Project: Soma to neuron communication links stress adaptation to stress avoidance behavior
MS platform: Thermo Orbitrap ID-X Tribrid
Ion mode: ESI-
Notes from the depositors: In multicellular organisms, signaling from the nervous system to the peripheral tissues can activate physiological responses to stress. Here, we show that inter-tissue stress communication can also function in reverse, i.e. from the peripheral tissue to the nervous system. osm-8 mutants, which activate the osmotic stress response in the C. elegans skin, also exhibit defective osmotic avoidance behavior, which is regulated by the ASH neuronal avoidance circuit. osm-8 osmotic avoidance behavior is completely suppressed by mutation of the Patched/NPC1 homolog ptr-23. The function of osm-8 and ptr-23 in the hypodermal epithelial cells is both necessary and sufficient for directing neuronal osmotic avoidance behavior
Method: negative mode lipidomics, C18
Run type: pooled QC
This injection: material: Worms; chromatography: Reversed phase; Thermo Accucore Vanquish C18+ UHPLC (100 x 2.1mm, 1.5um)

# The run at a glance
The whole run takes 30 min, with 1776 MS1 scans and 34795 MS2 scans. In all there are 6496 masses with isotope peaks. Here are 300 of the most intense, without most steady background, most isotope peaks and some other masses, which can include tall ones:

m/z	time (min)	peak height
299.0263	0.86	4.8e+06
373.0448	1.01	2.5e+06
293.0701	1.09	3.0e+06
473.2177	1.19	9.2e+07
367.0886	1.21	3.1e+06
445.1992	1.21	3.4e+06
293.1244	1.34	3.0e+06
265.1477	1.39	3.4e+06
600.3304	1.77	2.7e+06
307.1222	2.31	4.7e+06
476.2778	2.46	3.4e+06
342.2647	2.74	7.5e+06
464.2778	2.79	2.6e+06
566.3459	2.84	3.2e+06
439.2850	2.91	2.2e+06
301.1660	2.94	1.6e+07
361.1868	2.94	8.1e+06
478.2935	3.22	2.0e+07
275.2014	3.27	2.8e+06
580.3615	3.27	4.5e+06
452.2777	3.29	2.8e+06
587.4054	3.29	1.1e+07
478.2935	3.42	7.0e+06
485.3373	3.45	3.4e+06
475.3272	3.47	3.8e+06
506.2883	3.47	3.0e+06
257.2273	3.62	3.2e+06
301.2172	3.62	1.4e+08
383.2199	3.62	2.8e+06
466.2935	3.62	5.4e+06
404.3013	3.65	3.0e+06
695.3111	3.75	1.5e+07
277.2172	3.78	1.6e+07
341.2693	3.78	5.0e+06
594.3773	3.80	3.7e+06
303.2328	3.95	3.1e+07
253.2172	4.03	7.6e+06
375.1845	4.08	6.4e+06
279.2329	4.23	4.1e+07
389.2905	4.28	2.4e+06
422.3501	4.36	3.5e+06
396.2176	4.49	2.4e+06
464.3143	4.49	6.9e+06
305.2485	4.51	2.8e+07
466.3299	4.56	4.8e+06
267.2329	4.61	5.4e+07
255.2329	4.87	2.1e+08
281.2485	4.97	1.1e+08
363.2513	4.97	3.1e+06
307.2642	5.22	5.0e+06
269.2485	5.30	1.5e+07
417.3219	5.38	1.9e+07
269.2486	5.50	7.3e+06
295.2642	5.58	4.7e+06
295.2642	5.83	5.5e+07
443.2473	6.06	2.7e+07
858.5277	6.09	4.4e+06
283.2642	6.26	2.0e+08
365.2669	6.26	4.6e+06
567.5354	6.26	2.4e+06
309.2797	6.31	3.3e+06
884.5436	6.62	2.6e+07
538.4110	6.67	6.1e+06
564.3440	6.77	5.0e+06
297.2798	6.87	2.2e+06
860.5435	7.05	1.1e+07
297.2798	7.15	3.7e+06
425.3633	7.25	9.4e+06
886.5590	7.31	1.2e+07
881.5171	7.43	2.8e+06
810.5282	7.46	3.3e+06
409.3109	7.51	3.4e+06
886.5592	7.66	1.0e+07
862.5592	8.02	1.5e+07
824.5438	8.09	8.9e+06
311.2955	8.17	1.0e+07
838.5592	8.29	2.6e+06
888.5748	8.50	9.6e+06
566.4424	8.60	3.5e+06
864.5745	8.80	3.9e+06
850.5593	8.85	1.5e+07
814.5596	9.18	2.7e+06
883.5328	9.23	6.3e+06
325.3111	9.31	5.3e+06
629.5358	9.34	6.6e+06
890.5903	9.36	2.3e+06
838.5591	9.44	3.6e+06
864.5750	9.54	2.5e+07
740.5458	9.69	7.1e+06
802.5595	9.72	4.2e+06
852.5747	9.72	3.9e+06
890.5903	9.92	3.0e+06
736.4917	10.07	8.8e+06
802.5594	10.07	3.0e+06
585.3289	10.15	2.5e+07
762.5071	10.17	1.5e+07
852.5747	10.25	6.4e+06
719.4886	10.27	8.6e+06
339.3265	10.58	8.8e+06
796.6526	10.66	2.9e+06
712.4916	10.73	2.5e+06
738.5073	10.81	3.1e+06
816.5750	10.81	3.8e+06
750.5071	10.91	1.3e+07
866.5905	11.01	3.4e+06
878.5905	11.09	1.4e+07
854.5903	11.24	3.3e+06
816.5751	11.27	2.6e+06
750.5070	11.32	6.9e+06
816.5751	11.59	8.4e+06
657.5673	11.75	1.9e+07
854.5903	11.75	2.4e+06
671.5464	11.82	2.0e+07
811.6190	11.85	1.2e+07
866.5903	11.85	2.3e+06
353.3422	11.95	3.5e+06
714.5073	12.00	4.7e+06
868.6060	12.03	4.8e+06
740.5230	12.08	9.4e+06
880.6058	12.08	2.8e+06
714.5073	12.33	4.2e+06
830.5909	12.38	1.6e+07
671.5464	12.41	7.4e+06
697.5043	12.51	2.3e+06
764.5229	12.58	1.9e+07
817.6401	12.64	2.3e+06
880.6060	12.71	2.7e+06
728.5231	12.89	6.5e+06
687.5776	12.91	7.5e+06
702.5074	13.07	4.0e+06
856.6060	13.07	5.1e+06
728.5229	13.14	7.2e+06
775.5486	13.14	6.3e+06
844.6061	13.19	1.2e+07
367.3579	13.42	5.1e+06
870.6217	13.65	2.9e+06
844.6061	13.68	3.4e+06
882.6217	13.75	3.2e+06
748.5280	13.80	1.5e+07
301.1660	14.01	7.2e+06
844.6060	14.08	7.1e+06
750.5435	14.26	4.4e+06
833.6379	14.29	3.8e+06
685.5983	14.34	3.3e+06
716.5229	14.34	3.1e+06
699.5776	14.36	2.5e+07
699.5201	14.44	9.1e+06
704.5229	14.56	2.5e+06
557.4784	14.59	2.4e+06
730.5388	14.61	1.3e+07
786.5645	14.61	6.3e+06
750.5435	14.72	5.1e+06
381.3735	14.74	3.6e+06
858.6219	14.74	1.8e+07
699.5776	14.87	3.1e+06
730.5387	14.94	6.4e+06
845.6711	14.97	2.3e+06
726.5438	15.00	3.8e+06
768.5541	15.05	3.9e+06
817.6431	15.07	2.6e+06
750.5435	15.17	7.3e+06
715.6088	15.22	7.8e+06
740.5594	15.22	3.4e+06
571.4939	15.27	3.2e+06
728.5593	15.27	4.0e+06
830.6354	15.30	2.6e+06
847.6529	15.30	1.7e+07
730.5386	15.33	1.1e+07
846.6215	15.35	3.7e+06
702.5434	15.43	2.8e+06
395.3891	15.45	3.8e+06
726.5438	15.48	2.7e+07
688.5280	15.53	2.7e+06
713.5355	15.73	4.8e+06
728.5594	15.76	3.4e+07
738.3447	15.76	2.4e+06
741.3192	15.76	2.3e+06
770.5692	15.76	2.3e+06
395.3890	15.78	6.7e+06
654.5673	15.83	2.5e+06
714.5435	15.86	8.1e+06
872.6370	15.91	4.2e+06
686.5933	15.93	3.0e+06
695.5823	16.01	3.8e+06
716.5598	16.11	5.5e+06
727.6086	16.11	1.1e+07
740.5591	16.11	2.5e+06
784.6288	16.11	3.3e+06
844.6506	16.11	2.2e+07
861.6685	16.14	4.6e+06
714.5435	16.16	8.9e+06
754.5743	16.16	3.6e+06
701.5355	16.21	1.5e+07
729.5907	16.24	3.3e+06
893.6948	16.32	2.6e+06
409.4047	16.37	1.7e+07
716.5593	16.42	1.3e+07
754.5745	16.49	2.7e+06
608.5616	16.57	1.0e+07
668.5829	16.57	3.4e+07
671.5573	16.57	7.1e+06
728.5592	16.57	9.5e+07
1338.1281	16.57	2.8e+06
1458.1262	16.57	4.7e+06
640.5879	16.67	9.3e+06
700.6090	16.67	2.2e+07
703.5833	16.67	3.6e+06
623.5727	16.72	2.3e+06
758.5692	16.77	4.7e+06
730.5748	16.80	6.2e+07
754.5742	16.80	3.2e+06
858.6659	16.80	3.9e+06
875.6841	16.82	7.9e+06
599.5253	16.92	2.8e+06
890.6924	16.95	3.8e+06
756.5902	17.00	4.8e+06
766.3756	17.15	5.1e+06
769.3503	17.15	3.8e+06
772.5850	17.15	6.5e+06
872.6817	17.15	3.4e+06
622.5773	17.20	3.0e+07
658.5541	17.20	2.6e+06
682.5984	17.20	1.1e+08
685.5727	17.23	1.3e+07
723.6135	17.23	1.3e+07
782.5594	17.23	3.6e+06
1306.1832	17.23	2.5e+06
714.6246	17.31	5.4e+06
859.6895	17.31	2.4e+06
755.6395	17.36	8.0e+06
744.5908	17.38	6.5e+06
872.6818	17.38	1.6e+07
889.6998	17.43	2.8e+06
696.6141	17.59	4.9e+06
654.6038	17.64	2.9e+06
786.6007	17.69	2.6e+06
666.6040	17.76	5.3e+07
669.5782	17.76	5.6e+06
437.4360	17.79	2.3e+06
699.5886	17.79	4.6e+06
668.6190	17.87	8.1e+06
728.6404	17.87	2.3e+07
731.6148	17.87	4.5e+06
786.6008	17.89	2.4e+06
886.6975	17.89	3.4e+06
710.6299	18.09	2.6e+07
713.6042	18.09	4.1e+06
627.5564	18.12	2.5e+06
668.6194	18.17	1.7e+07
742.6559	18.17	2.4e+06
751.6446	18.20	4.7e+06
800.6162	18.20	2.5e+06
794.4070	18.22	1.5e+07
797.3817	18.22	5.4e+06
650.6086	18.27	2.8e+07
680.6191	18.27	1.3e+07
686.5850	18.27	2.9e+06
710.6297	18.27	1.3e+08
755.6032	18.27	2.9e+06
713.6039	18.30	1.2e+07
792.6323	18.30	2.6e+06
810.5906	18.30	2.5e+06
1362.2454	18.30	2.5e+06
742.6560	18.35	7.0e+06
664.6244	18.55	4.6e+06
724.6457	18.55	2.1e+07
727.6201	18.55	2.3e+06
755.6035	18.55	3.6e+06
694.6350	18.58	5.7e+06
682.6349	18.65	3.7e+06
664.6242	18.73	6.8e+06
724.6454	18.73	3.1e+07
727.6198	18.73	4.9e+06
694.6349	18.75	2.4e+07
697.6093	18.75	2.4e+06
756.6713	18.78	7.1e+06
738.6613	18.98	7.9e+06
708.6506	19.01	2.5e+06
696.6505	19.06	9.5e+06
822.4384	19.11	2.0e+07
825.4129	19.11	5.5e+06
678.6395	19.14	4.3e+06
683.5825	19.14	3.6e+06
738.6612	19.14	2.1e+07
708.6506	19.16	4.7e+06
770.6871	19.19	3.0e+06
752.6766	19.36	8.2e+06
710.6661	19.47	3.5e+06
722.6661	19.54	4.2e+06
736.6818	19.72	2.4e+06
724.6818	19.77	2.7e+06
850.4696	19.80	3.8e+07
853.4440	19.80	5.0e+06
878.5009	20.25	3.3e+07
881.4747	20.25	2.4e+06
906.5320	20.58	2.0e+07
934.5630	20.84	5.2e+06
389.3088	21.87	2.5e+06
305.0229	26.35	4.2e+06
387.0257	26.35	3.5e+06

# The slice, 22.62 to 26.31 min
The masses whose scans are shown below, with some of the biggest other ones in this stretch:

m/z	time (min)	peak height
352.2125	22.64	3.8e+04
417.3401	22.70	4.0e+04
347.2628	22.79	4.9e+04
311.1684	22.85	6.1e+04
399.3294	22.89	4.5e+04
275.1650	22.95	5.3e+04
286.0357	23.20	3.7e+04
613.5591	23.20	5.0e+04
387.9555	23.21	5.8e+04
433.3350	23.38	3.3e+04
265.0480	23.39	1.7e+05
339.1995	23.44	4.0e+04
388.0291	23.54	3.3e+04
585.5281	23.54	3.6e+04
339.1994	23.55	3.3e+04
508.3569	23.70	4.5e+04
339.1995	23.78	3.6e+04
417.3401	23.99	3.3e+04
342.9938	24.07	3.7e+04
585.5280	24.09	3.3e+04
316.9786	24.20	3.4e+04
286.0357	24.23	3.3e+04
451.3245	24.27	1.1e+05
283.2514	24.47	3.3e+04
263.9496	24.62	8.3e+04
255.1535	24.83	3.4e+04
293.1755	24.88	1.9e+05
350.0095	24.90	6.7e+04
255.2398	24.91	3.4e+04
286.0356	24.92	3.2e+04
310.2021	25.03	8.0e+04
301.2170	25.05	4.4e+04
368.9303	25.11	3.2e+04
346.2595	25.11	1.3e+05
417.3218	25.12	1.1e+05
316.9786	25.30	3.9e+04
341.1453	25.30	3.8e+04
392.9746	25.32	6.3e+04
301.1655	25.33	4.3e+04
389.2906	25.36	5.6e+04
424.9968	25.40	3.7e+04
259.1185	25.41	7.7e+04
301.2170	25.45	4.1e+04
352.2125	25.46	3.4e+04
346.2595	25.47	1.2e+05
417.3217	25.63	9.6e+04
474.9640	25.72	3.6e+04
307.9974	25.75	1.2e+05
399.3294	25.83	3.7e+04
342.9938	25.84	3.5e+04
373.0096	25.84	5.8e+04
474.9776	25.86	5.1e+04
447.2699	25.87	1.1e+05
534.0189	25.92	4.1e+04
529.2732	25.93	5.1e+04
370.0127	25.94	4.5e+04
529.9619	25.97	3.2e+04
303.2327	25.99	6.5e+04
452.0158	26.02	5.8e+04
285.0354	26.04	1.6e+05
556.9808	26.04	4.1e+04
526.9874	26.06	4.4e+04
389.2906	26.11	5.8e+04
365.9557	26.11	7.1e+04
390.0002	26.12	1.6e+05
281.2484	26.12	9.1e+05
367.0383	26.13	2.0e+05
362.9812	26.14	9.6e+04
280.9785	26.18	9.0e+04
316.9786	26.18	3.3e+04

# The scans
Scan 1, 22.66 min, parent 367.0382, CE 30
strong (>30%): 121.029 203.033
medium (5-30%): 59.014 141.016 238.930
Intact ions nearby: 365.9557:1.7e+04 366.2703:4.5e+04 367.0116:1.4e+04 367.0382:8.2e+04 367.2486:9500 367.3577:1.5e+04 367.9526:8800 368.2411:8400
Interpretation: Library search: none. No confident formula. The spectrum may be mixed.

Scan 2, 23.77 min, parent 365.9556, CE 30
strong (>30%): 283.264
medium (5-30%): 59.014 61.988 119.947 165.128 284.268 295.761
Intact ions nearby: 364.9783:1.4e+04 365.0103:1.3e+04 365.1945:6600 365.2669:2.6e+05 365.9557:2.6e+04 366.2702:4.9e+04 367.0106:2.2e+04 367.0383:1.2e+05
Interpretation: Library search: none. No confident formula. The spectrum may be mixed.

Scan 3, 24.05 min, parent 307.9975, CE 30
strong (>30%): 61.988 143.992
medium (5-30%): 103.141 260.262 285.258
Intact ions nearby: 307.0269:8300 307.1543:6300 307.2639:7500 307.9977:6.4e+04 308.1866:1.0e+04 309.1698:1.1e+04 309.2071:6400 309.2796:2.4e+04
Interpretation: Reads as salt cluster ion (C6H9NO9Na3-). Estimated probability 0.96.

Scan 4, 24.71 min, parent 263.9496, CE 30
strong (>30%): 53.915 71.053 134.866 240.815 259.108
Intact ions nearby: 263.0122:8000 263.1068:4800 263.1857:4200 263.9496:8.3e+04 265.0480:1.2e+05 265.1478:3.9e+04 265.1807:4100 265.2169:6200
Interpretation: Reads as inorganic or metal-containing ion. Estimated probability 0.65.

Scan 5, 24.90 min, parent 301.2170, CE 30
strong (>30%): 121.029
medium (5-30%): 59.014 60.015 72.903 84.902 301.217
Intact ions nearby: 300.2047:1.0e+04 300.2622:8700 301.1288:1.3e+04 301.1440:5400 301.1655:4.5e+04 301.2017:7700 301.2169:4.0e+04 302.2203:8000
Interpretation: Ion formula C20H29O2-; adduct and structure open. Estimated probability 0.99.
Annotated peaks:
  301.217 precursor
  121.029 C7H5O2-
  59.014 C2H3O2-

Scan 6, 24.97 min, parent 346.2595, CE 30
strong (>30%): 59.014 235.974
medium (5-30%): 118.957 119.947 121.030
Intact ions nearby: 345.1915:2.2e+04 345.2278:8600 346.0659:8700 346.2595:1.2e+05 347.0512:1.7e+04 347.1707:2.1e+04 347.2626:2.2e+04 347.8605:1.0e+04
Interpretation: Ion formula C18H36NO5-; adduct and structure open. Estimated probability 0.98.
Annotated peaks:
  121.030 C7H5O2-
  59.014 C2H3O2-
Candidates for C16H33NO3 [M+CH3COO]-, with the chance of each:
  Lauryl diethanolamide, CCCCCCCCCCCC(=O)N(CCO)CCO 28%
  N-[2-(2-hydroxyethoxy)ethyl]dodecanamide, CCCCCCCCCCCC(=O)NCCOCCO 4%
  other 68%

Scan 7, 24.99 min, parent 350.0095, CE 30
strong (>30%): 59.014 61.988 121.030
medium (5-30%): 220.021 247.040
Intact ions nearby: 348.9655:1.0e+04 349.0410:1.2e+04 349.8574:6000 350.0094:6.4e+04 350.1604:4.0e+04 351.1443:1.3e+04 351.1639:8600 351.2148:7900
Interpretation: Level 4: C16H7F3NO3S-.
Annotated peaks:
  121.030 C7H5O2-
  59.014 C2H3O2-

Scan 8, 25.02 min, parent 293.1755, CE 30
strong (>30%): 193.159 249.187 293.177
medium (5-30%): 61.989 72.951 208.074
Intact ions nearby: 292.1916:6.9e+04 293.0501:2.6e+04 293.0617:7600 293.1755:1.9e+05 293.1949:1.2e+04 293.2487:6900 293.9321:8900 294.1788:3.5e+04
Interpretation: Ion formula C17H25O4-; adduct and structure open. Estimated probability 0.99.
Annotated peaks:
  293.177 precursor
  208.074 C11H12O4-•
  193.159 C13H21O-

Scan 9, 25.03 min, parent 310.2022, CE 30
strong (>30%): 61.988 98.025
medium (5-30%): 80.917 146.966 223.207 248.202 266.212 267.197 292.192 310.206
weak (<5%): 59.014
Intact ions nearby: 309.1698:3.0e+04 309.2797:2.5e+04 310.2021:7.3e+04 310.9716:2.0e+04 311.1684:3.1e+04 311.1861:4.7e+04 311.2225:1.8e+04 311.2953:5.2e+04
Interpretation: Tentative composition C17H28NO4-. Estimated probability 0.86.
Annotated peaks:
  310.206 precursor
  292.192 C17H26NO3- loss of H2O
  267.197 C16H27O3- loss of HNCO
  266.212 C16H28NO2- loss of CO2
  248.202 C16H26NO- loss of CH2O3
  223.207 C15H27O- loss of C2HNO3
  98.025 C4H4NO2-
  59.014 C2H3O2-

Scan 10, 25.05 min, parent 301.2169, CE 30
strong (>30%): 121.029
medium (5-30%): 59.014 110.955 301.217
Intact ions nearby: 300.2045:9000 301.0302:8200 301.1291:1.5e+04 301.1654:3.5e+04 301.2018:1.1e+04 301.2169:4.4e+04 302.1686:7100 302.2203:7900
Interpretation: Ion formula C20H29O2-; adduct and structure open. Estimated probability 0.99.
Annotated peaks:
  301.217 precursor
  121.029 C7H5O2-
  59.014 C2H3O2-

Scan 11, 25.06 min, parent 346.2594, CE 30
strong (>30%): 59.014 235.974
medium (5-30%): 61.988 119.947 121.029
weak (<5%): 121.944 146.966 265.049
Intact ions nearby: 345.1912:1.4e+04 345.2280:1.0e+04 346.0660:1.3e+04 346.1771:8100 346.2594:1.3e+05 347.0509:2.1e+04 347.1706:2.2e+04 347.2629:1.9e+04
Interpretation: Ion formula C18H36NO5-; adduct and structure open. Estimated probability 0.98.
Annotated peaks:
  121.029 C7H5O2-
  59.014 C2H3O2-
Candidates for C16H33NO3 [M+CH3COO]-, with the chance of each:
  Lauryl diethanolamide, CCCCCCCCCCCC(=O)N(CCO)CCO 28%
  N-[2-(2-hydroxyethoxy)ethyl]dodecanamide, CCCCCCCCCCCC(=O)NCCOCCO 4%
  other 68%

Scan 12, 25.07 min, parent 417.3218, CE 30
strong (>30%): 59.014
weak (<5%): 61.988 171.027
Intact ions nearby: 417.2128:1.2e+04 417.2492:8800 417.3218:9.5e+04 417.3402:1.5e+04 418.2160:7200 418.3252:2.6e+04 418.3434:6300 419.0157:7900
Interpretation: Ion formula C23H45O6-; adduct and structure open. Estimated probability 0.96.
Annotated peaks:
  59.014 C2H3O2-

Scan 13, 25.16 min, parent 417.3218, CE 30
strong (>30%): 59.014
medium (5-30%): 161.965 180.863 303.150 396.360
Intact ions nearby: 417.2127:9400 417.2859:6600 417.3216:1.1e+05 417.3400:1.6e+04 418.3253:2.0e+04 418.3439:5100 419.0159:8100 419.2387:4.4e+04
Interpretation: Ion formula C23H45O6-; adduct and structure open. Estimated probability 0.90.
Annotated peaks:
  59.014 C2H3O2-

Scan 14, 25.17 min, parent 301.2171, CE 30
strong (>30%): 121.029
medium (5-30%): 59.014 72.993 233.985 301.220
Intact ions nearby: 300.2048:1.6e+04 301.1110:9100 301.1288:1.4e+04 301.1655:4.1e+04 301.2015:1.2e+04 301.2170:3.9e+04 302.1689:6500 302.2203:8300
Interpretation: Likely formula C20H30O2 ([M-H]-, ion C20H29O2-). Estimated probability 0.94.
Annotated peaks:
  301.220 precursor
  121.029 C7H5O2-
  59.014 C2H3O2-

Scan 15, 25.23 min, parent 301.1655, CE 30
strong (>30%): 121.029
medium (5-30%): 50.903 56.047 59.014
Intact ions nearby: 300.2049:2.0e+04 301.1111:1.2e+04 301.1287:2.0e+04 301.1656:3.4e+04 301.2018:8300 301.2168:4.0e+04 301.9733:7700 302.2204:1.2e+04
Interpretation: Ion formula C15H25O6-; adduct and structure open. Estimated probability 0.98.
Annotated peaks:
  121.029 C7H5O2-
  59.014 C2H3O2-

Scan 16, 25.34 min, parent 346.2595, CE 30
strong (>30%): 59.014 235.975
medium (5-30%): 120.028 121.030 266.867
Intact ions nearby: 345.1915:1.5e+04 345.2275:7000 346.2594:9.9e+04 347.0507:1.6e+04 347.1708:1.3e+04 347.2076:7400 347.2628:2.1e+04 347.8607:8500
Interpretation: Ion formula C18H36NO5-; adduct and structure open. Estimated probability 0.98.
Annotated peaks:
  121.030 C7H5O2-
  59.014 C2H3O2-
Candidates for C16H33NO3 [M+CH3COO]-, with the chance of each:
  Lauryl diethanolamide, CCCCCCCCCCCC(=O)N(CCO)CCO 28%
  N-[2-(2-hydroxyethoxy)ethyl]dodecanamide, CCCCCCCCCCCC(=O)NCCOCCO 4%
  other 68%

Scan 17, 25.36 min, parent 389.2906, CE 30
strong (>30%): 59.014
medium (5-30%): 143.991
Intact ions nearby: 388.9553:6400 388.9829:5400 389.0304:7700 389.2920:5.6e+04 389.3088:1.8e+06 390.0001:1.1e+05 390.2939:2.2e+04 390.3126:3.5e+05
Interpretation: Ion formula C21H41O6-; adduct and structure open. Estimated probability 0.91.
Annotated peaks:
  59.014 C2H3O2-

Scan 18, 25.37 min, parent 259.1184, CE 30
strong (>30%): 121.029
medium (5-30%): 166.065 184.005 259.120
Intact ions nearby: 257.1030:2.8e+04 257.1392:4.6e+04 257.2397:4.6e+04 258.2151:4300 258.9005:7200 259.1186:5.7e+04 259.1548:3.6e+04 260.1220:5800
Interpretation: Ion formula C12H19O6-; adduct and structure open. Estimated probability 0.93.
Annotated peaks:
  259.120 precursor
  121.029 C7H5O2-

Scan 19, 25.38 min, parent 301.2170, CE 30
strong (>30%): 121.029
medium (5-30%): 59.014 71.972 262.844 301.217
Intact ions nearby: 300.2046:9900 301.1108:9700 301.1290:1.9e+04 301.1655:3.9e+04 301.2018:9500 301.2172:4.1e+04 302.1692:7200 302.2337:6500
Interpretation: Ion formula C20H29O2-; adduct and structure open. Estimated probability 0.94.
Annotated peaks:
  301.217 precursor
  121.029 C7H5O2-
  59.014 C2H3O2-

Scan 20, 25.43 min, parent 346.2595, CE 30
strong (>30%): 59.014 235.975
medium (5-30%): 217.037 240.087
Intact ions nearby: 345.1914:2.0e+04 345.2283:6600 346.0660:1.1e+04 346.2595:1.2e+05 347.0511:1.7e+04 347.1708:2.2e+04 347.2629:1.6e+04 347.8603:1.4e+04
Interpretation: Ion formula C18H36NO5-; adduct and structure open. Estimated probability 0.93.
Annotated peaks:
  59.014 C2H3O2-

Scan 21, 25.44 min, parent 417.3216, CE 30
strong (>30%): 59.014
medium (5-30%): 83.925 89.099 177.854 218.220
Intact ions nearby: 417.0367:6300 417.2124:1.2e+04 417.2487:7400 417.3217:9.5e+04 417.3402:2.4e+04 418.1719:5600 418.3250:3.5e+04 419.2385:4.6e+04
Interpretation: Ion formula C23H45O6-; adduct and structure open. Estimated probability 0.92.
Annotated peaks:
  59.014 C2H3O2-

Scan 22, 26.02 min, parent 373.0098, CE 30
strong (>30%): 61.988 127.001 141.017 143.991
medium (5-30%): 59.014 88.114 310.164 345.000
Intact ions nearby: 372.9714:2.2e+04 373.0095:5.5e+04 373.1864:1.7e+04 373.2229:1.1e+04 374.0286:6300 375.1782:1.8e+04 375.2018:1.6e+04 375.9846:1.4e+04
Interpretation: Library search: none. No confident formula.

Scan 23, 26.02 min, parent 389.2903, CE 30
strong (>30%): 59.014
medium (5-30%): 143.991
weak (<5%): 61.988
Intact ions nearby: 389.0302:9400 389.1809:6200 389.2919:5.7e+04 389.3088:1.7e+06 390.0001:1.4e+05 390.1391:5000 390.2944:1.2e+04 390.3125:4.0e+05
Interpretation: Ion formula C21H41O6-; adduct and structure open. Estimated probability 0.98.
Annotated peaks:
  59.014 C2H3O2-

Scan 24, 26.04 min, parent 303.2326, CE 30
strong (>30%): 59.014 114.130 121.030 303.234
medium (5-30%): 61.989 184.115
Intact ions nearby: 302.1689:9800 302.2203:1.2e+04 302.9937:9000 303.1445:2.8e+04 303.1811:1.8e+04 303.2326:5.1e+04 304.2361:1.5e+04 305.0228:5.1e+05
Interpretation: Ion formula C20H31O2-; adduct and structure open. Estimated probability 0.94.
Annotated peaks:
  303.234 precursor
  121.030 C7H5O2-
  59.014 C2H3O2-

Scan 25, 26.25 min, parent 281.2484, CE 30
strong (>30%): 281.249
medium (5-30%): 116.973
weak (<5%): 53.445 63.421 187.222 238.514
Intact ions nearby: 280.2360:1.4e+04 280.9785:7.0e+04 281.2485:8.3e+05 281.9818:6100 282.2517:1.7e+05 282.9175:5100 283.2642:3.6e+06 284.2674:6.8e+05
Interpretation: Tentative composition C18H33O2-. This scan alone may not settle the call.

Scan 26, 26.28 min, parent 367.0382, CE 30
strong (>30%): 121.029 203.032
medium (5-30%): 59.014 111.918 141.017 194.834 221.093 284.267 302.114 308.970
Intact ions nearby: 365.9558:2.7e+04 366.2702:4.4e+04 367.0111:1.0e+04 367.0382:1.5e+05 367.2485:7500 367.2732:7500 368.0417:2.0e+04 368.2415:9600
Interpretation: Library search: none. No confident formula.

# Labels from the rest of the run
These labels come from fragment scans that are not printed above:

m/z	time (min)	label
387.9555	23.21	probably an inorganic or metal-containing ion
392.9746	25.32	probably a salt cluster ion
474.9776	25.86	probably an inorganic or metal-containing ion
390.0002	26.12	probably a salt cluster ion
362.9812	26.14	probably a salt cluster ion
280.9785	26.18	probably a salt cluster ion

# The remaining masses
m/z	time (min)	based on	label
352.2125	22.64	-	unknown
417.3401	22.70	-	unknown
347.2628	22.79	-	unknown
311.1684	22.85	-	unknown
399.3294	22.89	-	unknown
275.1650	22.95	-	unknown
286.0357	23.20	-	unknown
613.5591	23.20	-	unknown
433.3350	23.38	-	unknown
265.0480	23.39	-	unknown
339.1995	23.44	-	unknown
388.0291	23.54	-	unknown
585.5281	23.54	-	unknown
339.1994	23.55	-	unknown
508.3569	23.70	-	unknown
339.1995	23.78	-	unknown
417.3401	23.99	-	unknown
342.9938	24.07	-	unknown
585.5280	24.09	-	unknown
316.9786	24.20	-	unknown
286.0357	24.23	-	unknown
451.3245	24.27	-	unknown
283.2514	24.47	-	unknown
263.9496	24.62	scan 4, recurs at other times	probably an inorganic or metal-containing ion (perhaps background, or a peak's tail)
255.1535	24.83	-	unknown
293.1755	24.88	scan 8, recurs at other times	C17H25O4- (perhaps background, or a peak's tail)
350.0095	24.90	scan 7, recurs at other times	C16H7F3NO3S- (perhaps background, or a peak's tail)
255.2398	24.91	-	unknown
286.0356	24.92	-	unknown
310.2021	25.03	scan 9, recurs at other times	tentatively C17H28NO4- (perhaps background, or a peak's tail)
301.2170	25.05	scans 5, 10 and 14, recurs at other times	probably C20H30O2 [M-H]- (perhaps background, or a peak's tail)
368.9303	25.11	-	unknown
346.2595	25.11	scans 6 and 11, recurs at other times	C18H36NO5- (perhaps background, or a peak's tail)
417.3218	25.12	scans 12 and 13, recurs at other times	C23H45O6- (perhaps background, or a peak's tail)
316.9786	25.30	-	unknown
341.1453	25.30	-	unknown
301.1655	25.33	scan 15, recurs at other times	C15H25O6- (perhaps background, or a peak's tail)
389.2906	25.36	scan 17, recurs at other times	C21H41O6- (perhaps background, or a peak's tail)
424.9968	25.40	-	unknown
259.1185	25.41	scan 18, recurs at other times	C12H19O6- (perhaps background, or a peak's tail)
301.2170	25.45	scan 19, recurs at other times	C20H29O2- (perhaps background, or a peak's tail)
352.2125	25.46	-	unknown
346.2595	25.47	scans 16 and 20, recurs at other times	C18H36NO5- (perhaps background, or a peak's tail)
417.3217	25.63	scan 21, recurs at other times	C23H45O6- (perhaps background, or a peak's tail)
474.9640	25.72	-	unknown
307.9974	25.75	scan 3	probably a salt cluster ion
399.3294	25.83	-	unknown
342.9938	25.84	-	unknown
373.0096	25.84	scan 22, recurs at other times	unknown (perhaps background, or a peak's tail)
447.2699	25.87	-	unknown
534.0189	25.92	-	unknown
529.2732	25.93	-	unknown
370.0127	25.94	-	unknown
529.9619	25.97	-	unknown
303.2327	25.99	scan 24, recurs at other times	C20H31O2- (perhaps background, or a peak's tail)
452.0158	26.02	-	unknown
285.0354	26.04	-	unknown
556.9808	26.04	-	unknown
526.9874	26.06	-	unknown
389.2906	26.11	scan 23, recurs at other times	C21H41O6- (perhaps background, or a peak's tail)
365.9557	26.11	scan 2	unknown
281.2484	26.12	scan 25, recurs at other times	tentatively C18H33O2- (perhaps background, or a peak's tail)
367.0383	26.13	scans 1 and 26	unknown
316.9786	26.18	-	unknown